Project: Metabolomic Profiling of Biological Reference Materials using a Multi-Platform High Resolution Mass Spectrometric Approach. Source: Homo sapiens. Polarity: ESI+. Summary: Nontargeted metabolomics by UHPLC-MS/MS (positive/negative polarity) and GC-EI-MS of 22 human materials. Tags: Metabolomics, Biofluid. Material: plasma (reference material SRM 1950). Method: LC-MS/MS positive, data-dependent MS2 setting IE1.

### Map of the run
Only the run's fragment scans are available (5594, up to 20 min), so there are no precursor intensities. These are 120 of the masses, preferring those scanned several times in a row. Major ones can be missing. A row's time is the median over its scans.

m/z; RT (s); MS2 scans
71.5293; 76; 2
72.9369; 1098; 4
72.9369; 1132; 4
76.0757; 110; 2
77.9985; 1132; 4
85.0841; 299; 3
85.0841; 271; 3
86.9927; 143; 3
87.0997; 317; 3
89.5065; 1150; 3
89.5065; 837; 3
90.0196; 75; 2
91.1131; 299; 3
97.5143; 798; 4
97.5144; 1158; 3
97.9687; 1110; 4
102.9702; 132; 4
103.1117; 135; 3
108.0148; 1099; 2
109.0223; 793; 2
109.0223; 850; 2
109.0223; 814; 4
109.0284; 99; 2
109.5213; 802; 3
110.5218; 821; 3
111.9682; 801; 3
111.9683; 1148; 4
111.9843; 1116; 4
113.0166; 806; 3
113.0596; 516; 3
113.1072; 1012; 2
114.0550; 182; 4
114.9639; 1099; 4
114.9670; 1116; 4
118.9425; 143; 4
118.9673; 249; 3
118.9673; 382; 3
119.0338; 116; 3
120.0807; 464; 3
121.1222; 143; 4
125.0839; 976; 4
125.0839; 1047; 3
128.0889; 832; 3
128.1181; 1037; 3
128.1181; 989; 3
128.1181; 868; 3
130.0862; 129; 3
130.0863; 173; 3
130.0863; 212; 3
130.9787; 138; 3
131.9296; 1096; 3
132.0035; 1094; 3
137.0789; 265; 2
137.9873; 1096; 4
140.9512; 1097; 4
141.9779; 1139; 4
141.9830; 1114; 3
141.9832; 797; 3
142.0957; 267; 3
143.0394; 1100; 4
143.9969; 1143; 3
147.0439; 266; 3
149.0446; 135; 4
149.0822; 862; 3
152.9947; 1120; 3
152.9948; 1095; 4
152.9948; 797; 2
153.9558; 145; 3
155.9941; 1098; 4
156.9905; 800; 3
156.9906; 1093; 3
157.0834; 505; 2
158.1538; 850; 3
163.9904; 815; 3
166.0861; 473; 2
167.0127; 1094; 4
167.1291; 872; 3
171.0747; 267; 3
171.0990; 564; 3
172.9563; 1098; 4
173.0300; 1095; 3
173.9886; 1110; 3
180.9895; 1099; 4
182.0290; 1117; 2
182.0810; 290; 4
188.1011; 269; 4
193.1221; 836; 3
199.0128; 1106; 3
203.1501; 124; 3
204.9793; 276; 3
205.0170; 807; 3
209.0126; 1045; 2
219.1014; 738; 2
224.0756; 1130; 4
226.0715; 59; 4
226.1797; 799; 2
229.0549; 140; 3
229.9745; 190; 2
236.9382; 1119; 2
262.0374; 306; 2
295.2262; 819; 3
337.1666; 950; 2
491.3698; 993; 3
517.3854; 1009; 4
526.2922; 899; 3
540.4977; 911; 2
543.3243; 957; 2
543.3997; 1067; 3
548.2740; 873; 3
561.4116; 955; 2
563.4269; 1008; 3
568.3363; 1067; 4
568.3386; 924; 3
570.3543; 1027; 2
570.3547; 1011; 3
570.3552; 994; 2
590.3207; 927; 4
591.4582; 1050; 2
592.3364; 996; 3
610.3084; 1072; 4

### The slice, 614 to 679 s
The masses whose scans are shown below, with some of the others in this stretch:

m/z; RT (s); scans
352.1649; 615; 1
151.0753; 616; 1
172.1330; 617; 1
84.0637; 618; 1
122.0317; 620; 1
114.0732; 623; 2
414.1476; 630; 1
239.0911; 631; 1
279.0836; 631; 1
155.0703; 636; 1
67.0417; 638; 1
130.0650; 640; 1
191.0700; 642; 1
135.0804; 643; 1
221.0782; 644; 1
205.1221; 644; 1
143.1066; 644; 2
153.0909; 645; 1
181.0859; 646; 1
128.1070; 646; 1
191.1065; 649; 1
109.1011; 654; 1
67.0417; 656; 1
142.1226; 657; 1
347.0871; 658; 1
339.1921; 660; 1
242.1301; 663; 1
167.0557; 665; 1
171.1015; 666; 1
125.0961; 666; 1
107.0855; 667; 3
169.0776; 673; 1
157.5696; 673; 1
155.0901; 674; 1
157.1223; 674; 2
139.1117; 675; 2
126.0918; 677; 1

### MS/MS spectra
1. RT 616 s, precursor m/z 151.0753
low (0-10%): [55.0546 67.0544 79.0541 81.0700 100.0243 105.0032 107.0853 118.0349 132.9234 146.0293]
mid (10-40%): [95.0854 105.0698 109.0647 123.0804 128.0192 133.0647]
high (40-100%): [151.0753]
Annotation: Composition C9H11O2+; not identified further. Estimated probability 1.00.
Peaks:
55.0546: C4H7+ loss of C5H4O2
67.0544: C5H7+ loss of C4H4O2
79.0541: C6H7+ loss of C3H4O2
81.0700: C6H9+ loss of C3H2O2
95.0854: C7H11+ loss of C2O2
105.0698: C8H9+ loss of CH2O2
107.0853: C8H11+ loss of CO2
109.0647: C7H9O+ loss of C2H2O
123.0804: C8H11O+ loss of CO
133.0647: C9H9O+ loss of H2O
151.0753: C9H11O2+ precursor

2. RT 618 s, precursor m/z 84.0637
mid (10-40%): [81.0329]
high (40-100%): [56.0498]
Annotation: Ion C4H7N2+, likely [M+H]+ of C4H6N2; structure open. The selected precursor is its M+1 isotope peak. Estimated probability 0.75.

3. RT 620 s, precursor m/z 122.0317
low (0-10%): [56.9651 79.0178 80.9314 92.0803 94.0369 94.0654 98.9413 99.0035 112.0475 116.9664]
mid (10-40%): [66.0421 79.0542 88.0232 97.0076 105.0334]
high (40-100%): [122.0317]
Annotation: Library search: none. No confident formula. Mass differences fit CO to 94.0369.

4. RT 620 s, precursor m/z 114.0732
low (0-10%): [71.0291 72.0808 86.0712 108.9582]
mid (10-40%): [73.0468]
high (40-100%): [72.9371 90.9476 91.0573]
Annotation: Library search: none. No confident formula.

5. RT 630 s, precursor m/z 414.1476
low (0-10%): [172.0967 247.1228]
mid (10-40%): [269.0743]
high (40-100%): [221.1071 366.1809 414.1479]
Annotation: Ion C21H24N3O4S+, likely [M+H]+ of C21H23N3O4S; structure open. Estimated probability 0.98. Class: Benzothiazepines.
Ranked candidates for C21H23N3O4S [M+H]+:
O=C(O)COCCN1CCN(C2=Nc3ccccc3S(=O)c3ccccc32)CC1 (in silico) 0.20
none of these 0.80
Peaks:
172.0967: C8H14NO3+
221.1071: C15H13N2+ loss of C6H11NO4S
247.1228: C17H15N2+ loss of C4H9NO4S
269.0743: C15H13N2OS+ loss of C6H11NO3
366.1809: C21H24N3O3+ loss of OS
414.1479: C21H24N3O4S+ precursor

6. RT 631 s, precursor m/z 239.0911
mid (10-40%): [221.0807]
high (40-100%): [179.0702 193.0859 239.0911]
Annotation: Ion C12H15O5+, likely [M+H]+ of C12H14O5; structure open. Estimated probability 0.97.
Ranked candidates for C12H14O5 [M+H]+:
3-carboxy-4-methyl-5-propylene-2-furanpropanoic acid, CC=Cc1oc(CCC(=O)O)c(C(=O)O)c1C 0.22
3,4-dimethyl-5-carboxyethyl-2-furanacrylic acid, Cc1c(C=CC(=O)O)oc(CCC(=O)O)c1C 0.14
CC1=CC(=O)C(CC(=O)O)(CC(=O)O)C(C)=C1 0.04
CC1=CC=C(C)C(CC(=O)O)(CC(=O)O)C1=O 0.03
none of these 0.57
Peaks:
179.0702: C10H11O3+ loss of C2H4O2
193.0859: C11H13O3+ loss of CH2O2
221.0807: C12H13O4+ loss of H2O
239.0911: C12H15O5+ precursor

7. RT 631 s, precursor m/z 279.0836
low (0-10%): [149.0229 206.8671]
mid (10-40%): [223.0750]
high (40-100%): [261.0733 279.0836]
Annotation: Composition C12H16NaO6+; not identified further. Estimated probability 0.97.
Peaks:
149.0229: C8H5O3+
261.0733: C12H14NaO5+ loss of H2O
279.0836: C12H16NaO6+ precursor

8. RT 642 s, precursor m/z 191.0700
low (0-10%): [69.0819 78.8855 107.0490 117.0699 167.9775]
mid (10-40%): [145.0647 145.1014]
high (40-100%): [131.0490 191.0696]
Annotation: Composition C11H11O3+; not identified further. Estimated probability 1.00.
Peaks:
107.0490: C7H7O+ loss of C4H4O2
117.0699: C9H9+ loss of C2H2O3
131.0490: C9H7O+ loss of C2H4O2
145.0647: C10H9O+ loss of CH2O2
191.0696: C11H11O3+ precursor

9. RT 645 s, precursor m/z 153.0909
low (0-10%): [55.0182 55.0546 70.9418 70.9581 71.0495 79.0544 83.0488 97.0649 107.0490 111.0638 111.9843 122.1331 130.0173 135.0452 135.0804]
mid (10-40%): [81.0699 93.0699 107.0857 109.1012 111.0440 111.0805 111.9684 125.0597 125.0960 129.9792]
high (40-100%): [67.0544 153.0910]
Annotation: Composition C9H13O2+; not identified further. Estimated probability 1.00.
Peaks:
55.0182: C3H3O+ loss of C6H10O
55.0546: C4H7+ loss of C5H6O2
67.0544: C5H7+ loss of C4H6O2
71.0495: C4H7O+ loss of C5H6O
79.0544: C6H7+ loss of C3H6O2
81.0699: C6H9+ loss of C3H4O2
83.0488: C5H7O+ loss of C4H6O
93.0699: C7H9+ loss of C2H4O2
97.0649: C6H9O+ loss of C3H4O
107.0490: C7H7O+ loss of C2H6O
107.0857: C8H11+ loss of CH2O2
109.1012: C8H13+ loss of CO2
111.0440: C6H7O2+ loss of C3H6
111.0805: C7H11O+ loss of C2H2O
125.0597: C7H9O2+ loss of C2H4
125.0960: C8H13O+ loss of CO
135.0804: C9H11O+ loss of H2O
153.0910: C9H13O2+ precursor

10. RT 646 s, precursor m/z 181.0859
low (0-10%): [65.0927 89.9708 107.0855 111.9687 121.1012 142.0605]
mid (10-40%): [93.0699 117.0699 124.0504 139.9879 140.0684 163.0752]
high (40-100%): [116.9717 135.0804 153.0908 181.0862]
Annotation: Composition C10H13O3+; not identified further. Estimated probability 1.00.
Peaks:
93.0699: C7H9+ loss of C3H4O3
107.0855: C8H11+ loss of C2H2O3
117.0699: C9H9+ loss of CH2O2 + H2O
135.0804: C9H11O+ loss of CH2O2
153.0908: C9H13O2+ loss of CO
163.0752: C10H11O2+ loss of H2O
181.0862: C10H13O3+ precursor

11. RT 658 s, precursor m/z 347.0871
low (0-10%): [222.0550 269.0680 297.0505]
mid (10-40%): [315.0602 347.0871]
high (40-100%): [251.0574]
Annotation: [M+H]+ of C16H14N2O7; a weak lead is COC(=O)c1c(C)nc(CO)c(C(=O)O)c1-c1ccccc1[N+](=O)[O-] or something close to it. Estimated probability 0.52. Class: Benzene and substituted derivatives.
Ranked candidates for C16H14N2O7 [M+H]+:
COC(=O)c1c(C)nc(CO)c(C(=O)O)c1-c1ccccc1[N+](=O)[O-] 0.35
COC(=O)c1c(C)nc(CO)c(C(=O)O)c1-c1cccc([N+](=O)[O-])c1 (in silico) 0.04
none of these 0.61
Peaks:
222.0550: C14H8NO2+ loss of C2H7NO5
251.0574: C15H9NO3+•
297.0505: C15H9N2O5+
315.0602: C15H11N2O6+ loss of CH4O
347.0871: C16H15N2O7+ precursor

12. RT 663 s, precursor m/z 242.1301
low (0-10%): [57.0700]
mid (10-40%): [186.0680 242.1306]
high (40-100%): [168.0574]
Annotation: [M+H]+ of C13H20ClNO: threo-Dihydrobupropion, CC(NC(C)(C)C)C(O)c1cccc(Cl)c1. Estimated probability 0.97.
Ranked candidates for C13H20ClNO [M+H]+:
threo-Dihydrobupropion, CC(NC(C)(C)C)C(O)c1cccc(Cl)c1 0.97
none of these 0.03
Peaks:
57.0700: C4H9+ from *C(C)(C)C
168.0574: C9H11ClN+ loss of C4H10O
186.0680: C9H13ClNO+ from *NC(C)C(O)c1cccc(Cl)c1
242.1306: C13H21ClNO+ precursor

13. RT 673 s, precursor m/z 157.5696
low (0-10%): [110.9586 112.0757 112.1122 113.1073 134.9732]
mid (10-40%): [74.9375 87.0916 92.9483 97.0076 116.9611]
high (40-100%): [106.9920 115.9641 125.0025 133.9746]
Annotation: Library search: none. No confident formula.

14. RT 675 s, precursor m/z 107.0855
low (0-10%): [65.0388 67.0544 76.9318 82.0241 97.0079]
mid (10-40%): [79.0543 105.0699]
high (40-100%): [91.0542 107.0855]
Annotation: Composition C8H11+; not identified further. Estimated probability 1.00.
Peaks:
65.0388: C5H5+ loss of C3H6
67.0544: C5H7+ loss of C3H4
79.0543: C6H7+ loss of C2H4
91.0542: C7H7+ loss of CH4
107.0855: C8H11+ precursor

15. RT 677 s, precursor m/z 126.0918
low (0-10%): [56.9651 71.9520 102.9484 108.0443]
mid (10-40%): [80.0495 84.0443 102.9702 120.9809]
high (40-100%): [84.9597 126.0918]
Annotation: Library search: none. No confident formula. Mass differences fit C3H6 to 84.0443, C2H6O to 80.0495. Fragments with one fitting formula: 84.0443 C4H6NO+, 80.0495 C5H6N+.

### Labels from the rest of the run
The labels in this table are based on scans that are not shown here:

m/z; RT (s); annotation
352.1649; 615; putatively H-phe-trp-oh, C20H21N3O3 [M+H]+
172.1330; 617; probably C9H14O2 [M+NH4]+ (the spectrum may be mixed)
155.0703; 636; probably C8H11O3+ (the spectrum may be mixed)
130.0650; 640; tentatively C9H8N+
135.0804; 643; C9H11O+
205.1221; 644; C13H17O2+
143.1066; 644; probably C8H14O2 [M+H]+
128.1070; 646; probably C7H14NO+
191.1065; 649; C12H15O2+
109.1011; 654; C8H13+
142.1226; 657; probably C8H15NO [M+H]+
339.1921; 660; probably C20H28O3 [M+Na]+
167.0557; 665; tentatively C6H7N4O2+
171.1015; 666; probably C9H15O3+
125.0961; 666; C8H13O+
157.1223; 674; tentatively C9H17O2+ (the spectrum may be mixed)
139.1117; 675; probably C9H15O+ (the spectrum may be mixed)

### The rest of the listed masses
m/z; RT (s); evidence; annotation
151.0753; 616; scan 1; C9H11O2+
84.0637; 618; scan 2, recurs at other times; perhaps an isotope peak of C4H7N2+ (perhaps background, or a peak's tail)
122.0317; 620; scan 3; no label
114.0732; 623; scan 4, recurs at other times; no label (perhaps background, or a peak's tail)
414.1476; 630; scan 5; probably C21H23N3O4S [M+H]+
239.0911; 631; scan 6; probably C12H14O5 [M+H]+
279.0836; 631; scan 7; C12H16NaO6+
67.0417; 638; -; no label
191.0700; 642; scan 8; C11H11O3+
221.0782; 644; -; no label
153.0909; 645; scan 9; C9H13O2+
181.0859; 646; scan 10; C10H13O3+
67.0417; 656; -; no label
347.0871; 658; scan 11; tentatively COC(=O)c1c(C)nc(CO)c(C(=O)O)c1-c1ccccc1[N+](=O)[O-] or an isomer, C16H14N2O7 [M+H]+
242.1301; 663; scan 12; threo-Dihydrobupropion, C13H20ClNO [M+H]+
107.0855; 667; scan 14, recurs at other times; C8H11+ (perhaps background, or a peak's tail)
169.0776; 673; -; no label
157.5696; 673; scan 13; no label
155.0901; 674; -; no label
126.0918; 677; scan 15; no label